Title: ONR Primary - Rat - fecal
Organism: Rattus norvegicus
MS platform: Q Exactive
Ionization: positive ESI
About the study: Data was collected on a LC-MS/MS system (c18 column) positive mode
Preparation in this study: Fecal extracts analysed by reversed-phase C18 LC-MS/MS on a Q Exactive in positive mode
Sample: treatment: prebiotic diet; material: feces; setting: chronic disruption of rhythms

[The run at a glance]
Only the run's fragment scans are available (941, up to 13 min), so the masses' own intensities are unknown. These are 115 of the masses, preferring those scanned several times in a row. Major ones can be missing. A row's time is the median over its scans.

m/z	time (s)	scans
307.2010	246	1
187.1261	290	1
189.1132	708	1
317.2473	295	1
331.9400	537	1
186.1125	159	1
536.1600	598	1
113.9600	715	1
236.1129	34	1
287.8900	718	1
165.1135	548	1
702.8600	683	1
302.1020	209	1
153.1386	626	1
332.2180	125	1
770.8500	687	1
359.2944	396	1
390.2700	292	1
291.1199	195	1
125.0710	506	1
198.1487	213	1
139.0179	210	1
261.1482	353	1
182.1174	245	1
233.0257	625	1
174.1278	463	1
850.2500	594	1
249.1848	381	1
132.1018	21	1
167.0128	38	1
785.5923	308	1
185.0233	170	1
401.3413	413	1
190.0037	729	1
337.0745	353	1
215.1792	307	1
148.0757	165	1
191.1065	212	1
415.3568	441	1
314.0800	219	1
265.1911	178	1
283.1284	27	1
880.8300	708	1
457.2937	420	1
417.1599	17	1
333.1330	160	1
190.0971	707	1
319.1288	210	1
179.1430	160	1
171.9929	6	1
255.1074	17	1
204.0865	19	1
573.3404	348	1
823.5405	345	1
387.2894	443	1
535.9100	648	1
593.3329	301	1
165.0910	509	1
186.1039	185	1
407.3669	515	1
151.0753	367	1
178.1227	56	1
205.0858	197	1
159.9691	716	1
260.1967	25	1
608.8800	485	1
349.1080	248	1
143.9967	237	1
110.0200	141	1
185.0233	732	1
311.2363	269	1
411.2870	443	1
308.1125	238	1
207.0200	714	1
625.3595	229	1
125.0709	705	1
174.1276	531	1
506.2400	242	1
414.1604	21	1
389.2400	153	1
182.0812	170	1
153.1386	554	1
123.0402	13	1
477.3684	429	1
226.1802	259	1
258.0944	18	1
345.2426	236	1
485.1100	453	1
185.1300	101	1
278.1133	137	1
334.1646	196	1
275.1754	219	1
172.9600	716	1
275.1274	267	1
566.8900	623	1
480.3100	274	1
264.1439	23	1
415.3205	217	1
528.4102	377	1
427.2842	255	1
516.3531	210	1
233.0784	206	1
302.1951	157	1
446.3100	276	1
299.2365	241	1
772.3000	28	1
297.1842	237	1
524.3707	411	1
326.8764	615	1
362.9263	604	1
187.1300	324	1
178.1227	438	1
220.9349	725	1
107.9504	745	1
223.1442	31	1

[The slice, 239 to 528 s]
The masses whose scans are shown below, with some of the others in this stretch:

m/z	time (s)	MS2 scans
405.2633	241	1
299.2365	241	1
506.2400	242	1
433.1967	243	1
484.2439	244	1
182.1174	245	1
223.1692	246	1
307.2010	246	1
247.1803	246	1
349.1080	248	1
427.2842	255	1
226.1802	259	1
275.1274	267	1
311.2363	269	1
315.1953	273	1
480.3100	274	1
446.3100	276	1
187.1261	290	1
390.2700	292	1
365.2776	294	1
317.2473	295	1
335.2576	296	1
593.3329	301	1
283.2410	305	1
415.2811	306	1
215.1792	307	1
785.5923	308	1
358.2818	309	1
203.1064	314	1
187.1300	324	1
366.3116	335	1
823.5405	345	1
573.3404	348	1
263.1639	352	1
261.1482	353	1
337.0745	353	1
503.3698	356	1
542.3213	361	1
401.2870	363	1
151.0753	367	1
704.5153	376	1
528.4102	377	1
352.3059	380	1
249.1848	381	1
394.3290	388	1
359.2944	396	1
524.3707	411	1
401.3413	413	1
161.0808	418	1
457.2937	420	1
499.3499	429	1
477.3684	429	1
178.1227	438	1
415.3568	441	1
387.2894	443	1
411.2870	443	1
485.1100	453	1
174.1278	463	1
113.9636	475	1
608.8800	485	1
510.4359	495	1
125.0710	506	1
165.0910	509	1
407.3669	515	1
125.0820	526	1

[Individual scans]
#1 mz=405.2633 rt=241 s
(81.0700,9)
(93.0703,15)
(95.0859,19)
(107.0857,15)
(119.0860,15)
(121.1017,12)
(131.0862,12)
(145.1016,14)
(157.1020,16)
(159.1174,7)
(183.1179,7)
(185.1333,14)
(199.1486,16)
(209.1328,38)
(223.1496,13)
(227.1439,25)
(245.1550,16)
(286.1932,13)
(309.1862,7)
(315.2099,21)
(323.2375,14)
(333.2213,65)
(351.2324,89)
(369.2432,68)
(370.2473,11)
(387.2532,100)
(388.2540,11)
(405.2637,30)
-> C24H37O5+; most likely C24H36O5 as [M+H]+. No structure assigned. Estimated probability 0.84.
Structure candidates for C24H36O5 [M+H]+, most likely first:
12alpha-hydroxy-3,7-diketocholanic acid, CC(CCC(=O)O)C1CCC2C3C(=O)CC4CC(=O)CCC4(C)C3CC(O)C12C (15%)
3alpha,12alpha-Dihydroxy-6-oxo-5beta-chol-7-en-24-oic Acid, CC(CCC(=O)O)C1CCC2C3=CC(=O)C4CC(O)CCC4(C)C3CC(O)C21C (9%)
6,7-diketolithocholic acid, CC(CCC(=O)O)C1CCC2C3C(=O)C(=O)C4CC(O)CCC4(C)C3CCC12C (4%)
3alpha-Hydroxy-1,7-dioxo-5beta-cholan-24-oic Acid, CC(CCC(=O)O)C1CCC2C3C(=O)CC4CC(O)CC(=O)C4(C)C3CCC12C (4%)
2beta,3beta-Dihydroxy-6-oxo-5alpha-chol-7-en-24-oic acid, CC(CCC(=O)O)C1CCC2C3=CC(=O)C4CC(O)C(O)CC4(C)C3CCC21C (3%)
not listed (65%)
Peaks:
81.0700 = C6H9+
93.0703 = C7H9+
95.0859 = C7H11+
107.0857 = C8H11+
119.0860 = C9H11+
121.1017 = C9H13+
131.0862 = C10H11+
145.1016 = C11H13+
157.1020 = C12H13+
159.1174 = C12H15+
183.1179 = C14H15+
185.1333 = C14H17+
199.1486 = C15H19+
209.1328 = C16H17+
227.1439 = C16H19O+ (C8H18O4 lost)
286.1932 = C19H26O2+•
309.1862 = C21H25O2+
315.2099 = C24H27+
323.2375 = C23H31O+
333.2213 = C24H29O+
351.2324 = C24H31O2+ (3 H2O lost)
369.2432 = C24H33O3+ (2 H2O lost)
387.2532 = C24H35O4+ (H2O lost)
405.2637 = precursor

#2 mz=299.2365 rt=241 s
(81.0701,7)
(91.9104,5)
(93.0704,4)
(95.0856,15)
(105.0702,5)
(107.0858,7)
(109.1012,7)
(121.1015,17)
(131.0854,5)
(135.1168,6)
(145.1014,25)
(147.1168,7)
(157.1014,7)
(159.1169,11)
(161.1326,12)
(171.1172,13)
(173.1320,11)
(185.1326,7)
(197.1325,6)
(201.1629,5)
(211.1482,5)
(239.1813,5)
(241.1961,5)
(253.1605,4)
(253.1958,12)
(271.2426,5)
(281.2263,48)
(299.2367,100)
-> The ion is C21H31O+. Estimated probability 1.00.
Peaks:
81.0701 = C6H9+
93.0704 = C7H9+
95.0856 = C7H11+
105.0702 = C8H9+ (C13H22O lost)
107.0858 = C8H11+ (C13H20O lost)
109.1012 = C8H13+ (C13H18O lost)
121.1015 = C9H13+ (C12H18O lost)
131.0854 = C10H11+ (C11H20O lost)
135.1168 = C10H15+ (C11H16O lost)
145.1014 = C11H13+ (C10H18O lost)
147.1168 = C11H15+ (C10H16O lost)
157.1014 = C12H13+ (C9H18O lost)
159.1169 = C12H15+ (C9H16O lost)
161.1326 = C12H17+ (C9H14O lost)
171.1172 = C13H15+ (C8H16O lost)
173.1320 = C13H17+ (C8H14O lost)
185.1326 = C14H17+ (C7H14O lost)
197.1325 = C15H17+ (C6H14O lost)
211.1482 = C16H19+ (C5H12O lost)
241.1961 = C18H25+ (C3H6O lost)
253.1958 = C19H25+ (C2H6O lost)
271.2426 = C20H31+ (CO lost)
281.2263 = C21H29+ (H2O lost)
299.2367 = precursor

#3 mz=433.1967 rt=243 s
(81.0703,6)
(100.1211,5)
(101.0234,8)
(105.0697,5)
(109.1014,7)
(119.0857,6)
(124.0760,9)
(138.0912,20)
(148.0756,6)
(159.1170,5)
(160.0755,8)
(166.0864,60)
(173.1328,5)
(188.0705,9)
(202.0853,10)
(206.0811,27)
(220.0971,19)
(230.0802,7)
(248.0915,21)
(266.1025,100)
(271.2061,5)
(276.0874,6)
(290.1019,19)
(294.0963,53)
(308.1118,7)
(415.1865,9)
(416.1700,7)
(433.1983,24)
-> The ion is C22H29N2O7+. Estimated probability 0.92.
Peaks:
81.0703 = C6H9+
101.0234 = C4H5O3+
105.0697 = C8H9+
109.1014 = C8H13+
119.0857 = C9H11+
124.0760 = C7H10NO+
138.0912 = C8H12NO+
148.0756 = C9H10NO+
159.1170 = C12H15+
160.0755 = C10H10NO+
166.0864 = C9H12NO2+
173.1328 = C13H17+
188.0705 = C11H10NO2+
206.0811 = C11H12NO3+
220.0971 = C12H14NO3+
248.0915 = C13H14NO4+ (C9H15NO3 lost)
266.1025 = C13H16NO5+ (C9H13NO2 lost)
271.2061 = C19H27O+ (C3H2N2O6 lost)
276.0874 = C14H14NO5+ (C8H15NO2 lost)
290.1019 = C15H16NO5+ (C7H13NO2 lost)
294.0963 = C14H16NO6+ (C8H13NO lost)
308.1118 = C15H18NO6+ (C7H11NO lost)
415.1865 = C22H27N2O6+ (H2O lost)
416.1700 = C22H26NO7+ (NH3 lost)
433.1983 = precursor

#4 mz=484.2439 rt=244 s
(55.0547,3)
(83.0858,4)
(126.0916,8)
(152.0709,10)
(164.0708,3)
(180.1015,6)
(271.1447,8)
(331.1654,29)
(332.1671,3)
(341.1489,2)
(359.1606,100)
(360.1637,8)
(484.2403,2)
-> The ion is C26H34N3O6+. Estimated probability 0.98.
Peaks:
126.0916 = C7H12NO+
152.0709 = C8H10NO2+
180.1015 = C10H14NO2+
271.1447 = C16H19N2O2+
331.1654 = C18H23N2O4+ (C8H11NO2 lost)
359.1606 = C19H23N2O5+ (C7H11NO lost)
484.2403 = precursor

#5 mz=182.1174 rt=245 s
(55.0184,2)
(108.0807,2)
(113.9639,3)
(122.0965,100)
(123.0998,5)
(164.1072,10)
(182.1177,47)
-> The ion is C10H16NO2+. Estimated probability 1.00.
Peaks:
122.0965 = C8H12N+ (C2H4O2 lost)
164.1072 = C10H14NO+ (H2O lost)
182.1177 = precursor

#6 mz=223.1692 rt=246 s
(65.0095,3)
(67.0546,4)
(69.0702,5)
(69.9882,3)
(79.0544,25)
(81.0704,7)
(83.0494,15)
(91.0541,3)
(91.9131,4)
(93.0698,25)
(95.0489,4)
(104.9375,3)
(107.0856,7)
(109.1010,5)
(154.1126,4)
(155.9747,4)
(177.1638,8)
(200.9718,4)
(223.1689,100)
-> The ion is C14H23O2+. Estimated probability 1.00.
Peaks:
67.0546 = C5H7+ (C9H16O2 lost)
69.0702 = C5H9+ (C9H14O2 lost)
79.0544 = C6H7+ (C8H16O2 lost)
81.0704 = C6H9+ (C8H14O2 lost)
83.0494 = C5H7O+ (C9H16O lost)
91.0541 = C7H7+ (C7H16O2 lost)
93.0698 = C7H9+ (C7H14O2 lost)
95.0489 = C6H7O+ (C8H16O lost)
107.0856 = C8H11+ (C6H12O2 lost)
109.1010 = C8H13+ (C6H10O2 lost)
177.1638 = C13H21+ (CH2O2 lost)
223.1689 = precursor

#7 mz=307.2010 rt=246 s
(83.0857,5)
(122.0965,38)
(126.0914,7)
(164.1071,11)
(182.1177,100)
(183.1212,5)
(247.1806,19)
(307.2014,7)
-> Best ion formula, uncertain: C17H27N2O3+. Estimated probability 0.51.
Peaks:
83.0857 = C6H11+
122.0965 = C8H12N+ (C9H15NO3 lost)
126.0914 = C7H12NO+ (C10H15NO2 lost)
164.1071 = C10H14NO+ (C7H13NO2 lost)
182.1177 = C10H16NO2+ (C7H11NO lost)
247.1806 = C15H23N2O+ (C2H4O2 lost)
307.2014 = precursor

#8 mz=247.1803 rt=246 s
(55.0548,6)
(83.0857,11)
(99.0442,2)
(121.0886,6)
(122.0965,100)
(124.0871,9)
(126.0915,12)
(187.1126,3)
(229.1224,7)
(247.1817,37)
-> The ion is C15H23N2O+. Estimated probability 0.98.
Peaks:
55.0548 = C4H7+ (C11H16N2O lost)
83.0857 = C6H11+ (C9H12N2O lost)
122.0965 = C8H12N+ (C7H11NO lost)
126.0915 = C7H12NO+ (C8H11N lost)
247.1817 = precursor

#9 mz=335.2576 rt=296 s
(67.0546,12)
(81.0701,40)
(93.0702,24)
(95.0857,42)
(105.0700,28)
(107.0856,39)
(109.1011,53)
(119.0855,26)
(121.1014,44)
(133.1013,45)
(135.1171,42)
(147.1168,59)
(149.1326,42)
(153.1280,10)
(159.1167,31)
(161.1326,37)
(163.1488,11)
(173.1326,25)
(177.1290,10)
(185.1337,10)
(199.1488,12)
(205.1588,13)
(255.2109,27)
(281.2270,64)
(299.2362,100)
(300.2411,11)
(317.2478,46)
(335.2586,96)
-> [M+H]+ of C21H34O3; a weak lead is 11-Keto-pregnanediol, CC(O)C1CCC2C3CCC4CC(O)CCC4(C)C3C(=O)CC12C or something close to it. Estimated probability 0.64.
Structure candidates for C21H34O3 [M+H]+, most likely first:
11-Keto-pregnanediol, CC(O)C1CCC2C3CCC4CC(O)CCC4(C)C3C(=O)CC12C (11%)
not listed (89%)
Peaks:
67.0546 = C5H7+
81.0701 = C6H9+
93.0702 = C7H9+
95.0857 = C7H11+
105.0700 = C8H9+
107.0856 = C8H11+
109.1011 = C8H13+
119.0855 = C9H11+
121.1014 = C9H13+
133.1013 = C10H13+
135.1171 = C10H15+
147.1168 = C11H15+ (C10H20O3 lost)
149.1326 = C11H17+ (C10H18O3 lost)
153.1280 = C10H17O+ (C11H18O2 lost)
159.1167 = C12H15+ (C9H20O3 lost)
161.1326 = C12H17+ (C9H18O3 lost)
163.1488 = C12H19+ (C9H16O3 lost)
173.1326 = C13H17+ (C8H18O3 lost)
205.1588 = C14H21O+ (C7H14O2 lost)
255.2109 = C19H27+
281.2270 = C21H29+ (3 H2O lost)
299.2362 = C21H31O+ (2 H2O lost)
317.2478 = C21H33O2+ (H2O lost)
335.2586 = precursor

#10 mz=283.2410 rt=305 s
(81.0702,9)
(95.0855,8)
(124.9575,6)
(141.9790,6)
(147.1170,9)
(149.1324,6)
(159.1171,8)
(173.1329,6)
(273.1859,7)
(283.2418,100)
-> The ion is C21H31+. A better scan would help confirm this. Estimated probability 0.91.
Structure candidates for C21H34O2 [M+H-2H2O]+, most likely first:
C=CC1CCC2C3C(O)CC4CC(O)CCC4(C)C3CCC12C (13%)
C=CC1CCC2C3CCC4CC(O)CCC4(C)C3CC(O)C12C (7%)
not listed (80%)
Peaks:
81.0702 = C6H9+
95.0855 = C7H11+ (C14H20 lost)
147.1170 = C11H15+ (C10H16 lost)
149.1324 = C11H17+ (C10H14 lost)
159.1171 = C12H15+ (C9H16 lost)
173.1329 = C13H17+ (C8H14 lost)
283.2418 = precursor

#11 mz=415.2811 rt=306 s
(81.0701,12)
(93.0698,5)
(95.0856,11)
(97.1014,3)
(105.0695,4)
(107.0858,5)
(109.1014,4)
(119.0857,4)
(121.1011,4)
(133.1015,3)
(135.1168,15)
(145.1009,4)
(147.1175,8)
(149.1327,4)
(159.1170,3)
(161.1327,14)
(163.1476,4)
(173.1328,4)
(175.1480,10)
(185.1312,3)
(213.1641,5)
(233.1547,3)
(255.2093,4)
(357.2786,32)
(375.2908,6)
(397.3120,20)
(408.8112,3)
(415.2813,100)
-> [M+Na]+ of C24H40O4; probably ChenoDeoxyCholic acid, CC(CCC(=O)O)C1CCC2C3C(O)CC4CC(O)CCC4(C)C3CCC12C or a near isomer. Estimated probability 0.76. Likely class: Steroids and steroid derivatives.
Peaks:
81.0701 = C6H9+
93.0698 = C7H9+
95.0856 = C7H11+
97.1014 = C7H13+
105.0695 = C8H9+
107.0858 = C8H11+
109.1014 = C8H13+
119.0857 = C9H11+
121.1011 = C9H13+
133.1015 = C10H13+
135.1168 = C10H15+
145.1009 = C11H13+
147.1175 = C11H15+
149.1327 = C11H17+
159.1170 = C12H15+
161.1327 = C12H17+
163.1476 = C12H19+
173.1328 = C13H17+
175.1480 = C13H19+
213.1641 = C16H21+
233.1547 = C15H21O2+ (C9H19NaO2 lost)
357.2786 = C24H37O2+
375.2908 = C24H39O3+ (HNaO lost)
415.2813 = precursor

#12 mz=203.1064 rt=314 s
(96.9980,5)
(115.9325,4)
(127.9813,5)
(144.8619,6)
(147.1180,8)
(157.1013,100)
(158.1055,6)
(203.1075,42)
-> Losses from the precursor: CH2O2 to 157.1013. Low-mass fragments fit 157.1013 C12H13+. Formula candidates: C13H15O2+ 0.77. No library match.

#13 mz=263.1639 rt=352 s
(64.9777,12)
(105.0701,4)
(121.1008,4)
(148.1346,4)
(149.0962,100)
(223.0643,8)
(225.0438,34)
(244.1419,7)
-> C16H23O3+; most likely C16H22O3 as [M+H]+. No structure assigned. Estimated probability 0.73.
Structure candidates for C16H22O3 [M+H]+, most likely first:
CC(=CCc1c(O)cc(C)c(C)c1C)CCC(=O)O (6%)
Cc1cc(C)c2c(c1C)OC(C)(CCC(=O)O)CC2 (in silico) (4%)
not listed (90%)
Peaks:
149.0962 = C10H13O+ (C6H10O2 lost)

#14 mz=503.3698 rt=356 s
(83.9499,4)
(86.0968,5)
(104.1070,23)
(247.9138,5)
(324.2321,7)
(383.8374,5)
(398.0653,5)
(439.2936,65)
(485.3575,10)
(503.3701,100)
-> Low-mass fragments fit 104.1070 C5H14NO+, 86.0968 C5H12N+. Often a marker: 104.1070 (choline); isomers are possible. Formula candidates: C26H51N2O7+ 0.23. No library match.

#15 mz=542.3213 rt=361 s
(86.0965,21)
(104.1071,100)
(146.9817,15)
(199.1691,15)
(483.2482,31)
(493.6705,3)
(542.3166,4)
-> C26H50NNaO7P+; most likely C26H50NO7P as [M+Na]+. No structure assigned. Estimated probability 0.95.
Peaks:
86.0965 = C5H12N+
104.1071 = C5H14NO+
146.9817 = C2H5NaO4P+
199.1691 = C12H23O2+
483.2482 = C23H41NaO7P+ (C3H9N lost)
542.3166 = precursor

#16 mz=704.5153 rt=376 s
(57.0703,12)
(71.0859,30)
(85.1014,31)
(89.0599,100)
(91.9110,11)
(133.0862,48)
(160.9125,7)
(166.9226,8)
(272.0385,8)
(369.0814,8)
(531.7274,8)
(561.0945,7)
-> [M+NH4]+ of C34H70O13; a weak lead is CCCCCCCCCCOCCOCCOCCOCCOCCOCCOCCOCCOCCOCCOCCOCCO or something close to it. Estimated probability 0.54.
Peaks:
57.0703 = C4H9+
71.0859 = C5H11+
85.1014 = C6H13+
89.0599 = C4H9O2+
133.0862 = C6H13O3+

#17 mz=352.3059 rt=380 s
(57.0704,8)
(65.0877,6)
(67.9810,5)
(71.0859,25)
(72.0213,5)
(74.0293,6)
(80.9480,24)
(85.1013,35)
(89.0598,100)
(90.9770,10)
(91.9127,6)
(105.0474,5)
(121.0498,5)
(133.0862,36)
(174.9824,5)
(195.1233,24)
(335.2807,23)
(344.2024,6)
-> [M+NH4]+ of C18H38O5; a weak lead is 2-[2-[2-(2-decoxyethoxy)ethoxy]ethoxy]ethanol, CCCCCCCCCCOCCOCCOCCOCCO or something close to it. Estimated probability 0.61.
Peaks:
57.0704 = C4H9+
71.0859 = C5H11+
85.1013 = C6H13+
121.0498 = C4H9O4+
195.1233 = C8H19O5+ (C10H23N lost)
335.2807 = C18H39O5+ (NH3 lost)

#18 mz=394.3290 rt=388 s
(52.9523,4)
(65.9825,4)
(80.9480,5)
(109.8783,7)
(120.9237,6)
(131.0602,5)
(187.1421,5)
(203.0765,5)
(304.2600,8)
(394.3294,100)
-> The ion is C22H45NNaO3+. Another ion of the same compound would help confirm this.

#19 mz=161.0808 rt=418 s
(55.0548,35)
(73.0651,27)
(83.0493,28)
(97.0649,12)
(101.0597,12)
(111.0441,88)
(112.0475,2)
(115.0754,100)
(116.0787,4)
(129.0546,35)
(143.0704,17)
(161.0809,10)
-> Tentatively Methyl hexanedioate, COC(=O)CCCCC(=O)O (C7H12O4, [M+H]+). Estimated probability 0.54.
Structure candidates for C7H12O4 [M+H]+, most likely first:
Methyl hexanedioate, COC(=O)CCCCC(=O)O (54%)
pimelic acid, O=C(O)CCCCCC(=O)O (7%)
not listed (39%)
Peaks:
55.0548 = C4H7+ (C3H6O4 lost)
73.0651 = C4H9O+ (C3H4O3 lost)
83.0493 = C5H7O+ (C2H6O3 lost)
97.0649 = C6H9O+ (CH2O2 + H2O lost)
101.0597 = C5H9O2+ (C2H4O2 lost)
111.0441 = C6H7O2+
115.0754 = C6H11O2+ (CH2O2 lost)
129.0546 = C6H9O3+ (CH4O lost)
143.0704 = C7H11O3+ (H2O lost)
161.0809 = precursor

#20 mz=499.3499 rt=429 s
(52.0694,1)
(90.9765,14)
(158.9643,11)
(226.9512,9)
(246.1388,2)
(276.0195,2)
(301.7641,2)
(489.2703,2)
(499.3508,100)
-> The ion is C28H48N2NaO4+. Another ion of the same compound would help confirm this.

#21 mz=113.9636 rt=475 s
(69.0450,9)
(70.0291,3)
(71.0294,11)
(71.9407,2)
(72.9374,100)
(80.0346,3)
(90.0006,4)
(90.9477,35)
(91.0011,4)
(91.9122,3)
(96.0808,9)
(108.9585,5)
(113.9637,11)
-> Reads as iron adduct ion (FeC2H4NO+). Estimated probability 0.97.

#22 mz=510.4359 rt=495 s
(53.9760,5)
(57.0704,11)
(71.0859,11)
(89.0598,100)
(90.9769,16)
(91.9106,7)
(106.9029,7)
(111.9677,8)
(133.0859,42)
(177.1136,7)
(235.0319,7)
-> [M+NH4]+ of C27H56O7; a weak lead is CCCCCCCCCCCCCCCOCCOCCOCCOCCOCCOCCO or something close to it. Estimated probability 0.62.
Peaks:
57.0704 = C4H9+
71.0859 = C5H11+

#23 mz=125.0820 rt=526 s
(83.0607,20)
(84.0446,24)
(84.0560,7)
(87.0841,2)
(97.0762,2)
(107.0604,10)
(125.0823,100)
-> Best ion formula, uncertain: C5H9N4+.

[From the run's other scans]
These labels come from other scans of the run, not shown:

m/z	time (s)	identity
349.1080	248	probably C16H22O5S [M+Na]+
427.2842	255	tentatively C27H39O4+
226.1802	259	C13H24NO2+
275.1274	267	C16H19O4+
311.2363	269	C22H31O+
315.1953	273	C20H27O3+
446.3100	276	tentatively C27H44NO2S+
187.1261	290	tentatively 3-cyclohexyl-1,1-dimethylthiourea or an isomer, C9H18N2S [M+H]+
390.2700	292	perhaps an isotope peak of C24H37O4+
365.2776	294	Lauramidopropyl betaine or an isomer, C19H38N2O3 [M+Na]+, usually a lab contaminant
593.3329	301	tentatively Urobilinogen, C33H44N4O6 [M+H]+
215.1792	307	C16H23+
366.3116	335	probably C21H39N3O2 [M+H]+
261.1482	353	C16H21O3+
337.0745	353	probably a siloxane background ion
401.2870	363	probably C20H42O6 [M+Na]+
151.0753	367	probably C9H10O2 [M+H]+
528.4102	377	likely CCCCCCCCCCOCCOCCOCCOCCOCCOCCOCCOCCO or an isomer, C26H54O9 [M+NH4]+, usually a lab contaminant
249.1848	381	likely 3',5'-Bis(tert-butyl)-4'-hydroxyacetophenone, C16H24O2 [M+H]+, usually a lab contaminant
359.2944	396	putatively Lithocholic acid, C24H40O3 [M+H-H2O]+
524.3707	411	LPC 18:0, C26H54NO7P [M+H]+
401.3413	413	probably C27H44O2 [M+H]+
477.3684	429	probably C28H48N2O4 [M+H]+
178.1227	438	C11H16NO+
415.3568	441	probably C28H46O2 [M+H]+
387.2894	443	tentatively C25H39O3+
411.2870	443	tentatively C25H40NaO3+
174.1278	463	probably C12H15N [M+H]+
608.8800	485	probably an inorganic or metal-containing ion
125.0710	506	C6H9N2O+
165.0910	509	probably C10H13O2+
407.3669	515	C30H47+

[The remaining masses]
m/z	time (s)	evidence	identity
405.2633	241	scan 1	probably C24H36O5 [M+H]+
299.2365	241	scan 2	C21H31O+
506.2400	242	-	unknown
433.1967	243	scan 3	C22H29N2O7+
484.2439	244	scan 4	C26H34N3O6+
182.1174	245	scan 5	C10H16NO2+
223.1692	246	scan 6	C14H23O2+
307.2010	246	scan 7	tentatively C17H27N2O3+
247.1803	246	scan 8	C15H23N2O+
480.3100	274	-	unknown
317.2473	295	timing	probably [M+H-H2O]+ of the molecule that gives 335.2576 (tentatively 11-Keto-pregnanediol or an isomer)
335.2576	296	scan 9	tentatively 11-Keto-pregnanediol or an isomer, C21H34O3 [M+H]+
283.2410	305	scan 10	probably C21H31+
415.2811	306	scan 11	likely ChenoDeoxyCholic acid or an isomer, C24H40O4 [M+Na]+
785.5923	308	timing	probably [2M+H]+ of the molecule that gives 415.2811 (likely ChenoDeoxyCholic acid or an isomer)
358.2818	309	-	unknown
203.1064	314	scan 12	unknown
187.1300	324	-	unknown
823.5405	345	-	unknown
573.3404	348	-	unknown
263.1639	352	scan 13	probably C16H22O3 [M+H]+
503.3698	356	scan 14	unknown
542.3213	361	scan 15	probably C26H50NO7P [M+Na]+
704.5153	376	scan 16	tentatively CCCCCCCCCCOCCOCCOCCOCCOCCOCCOCCOCCOCCOCCOCCOCCO or an isomer, C34H70O13 [M+NH4]+, usually a lab contaminant
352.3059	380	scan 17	tentatively 2-[2-[2-(2-decoxyethoxy)ethoxy]ethoxy]ethanol or an isomer, C18H38O5 [M+NH4]+, usually a lab contaminant
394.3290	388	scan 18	probably C22H45NNaO3+
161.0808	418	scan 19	tentatively Methyl hexanedioate, C7H12O4 [M+H]+
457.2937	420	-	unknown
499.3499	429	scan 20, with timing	probably [M+Na]+ of the molecule that gives 477.3684 (C28H48N2O4)
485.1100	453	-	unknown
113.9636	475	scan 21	probably an iron adduct ion
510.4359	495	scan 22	tentatively CCCCCCCCCCCCCCCOCCOCCOCCOCCOCCOCCO or an isomer, C27H56O7 [M+NH4]+, usually a lab contaminant
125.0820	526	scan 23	tentatively C5H9N4+

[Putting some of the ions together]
- At 296 s, 2 masses probably come from one molecule, tentatively 11-Keto-pregnanediol or an isomer (C21H34O3): 335.2576 [M+H]+ and 317.2473 [M+H-H2O]+.
- At 306 s, 2 masses probably come from one molecule, likely ChenoDeoxyCholic acid or an isomer (C24H40O4): 415.2811 [M+Na]+ and 785.5923 [2M+H]+.
- At 429 s, 2 masses probably come from one molecule, C28H48N2O4: 477.3684 [M+H]+ and 499.3499 [M+Na]+.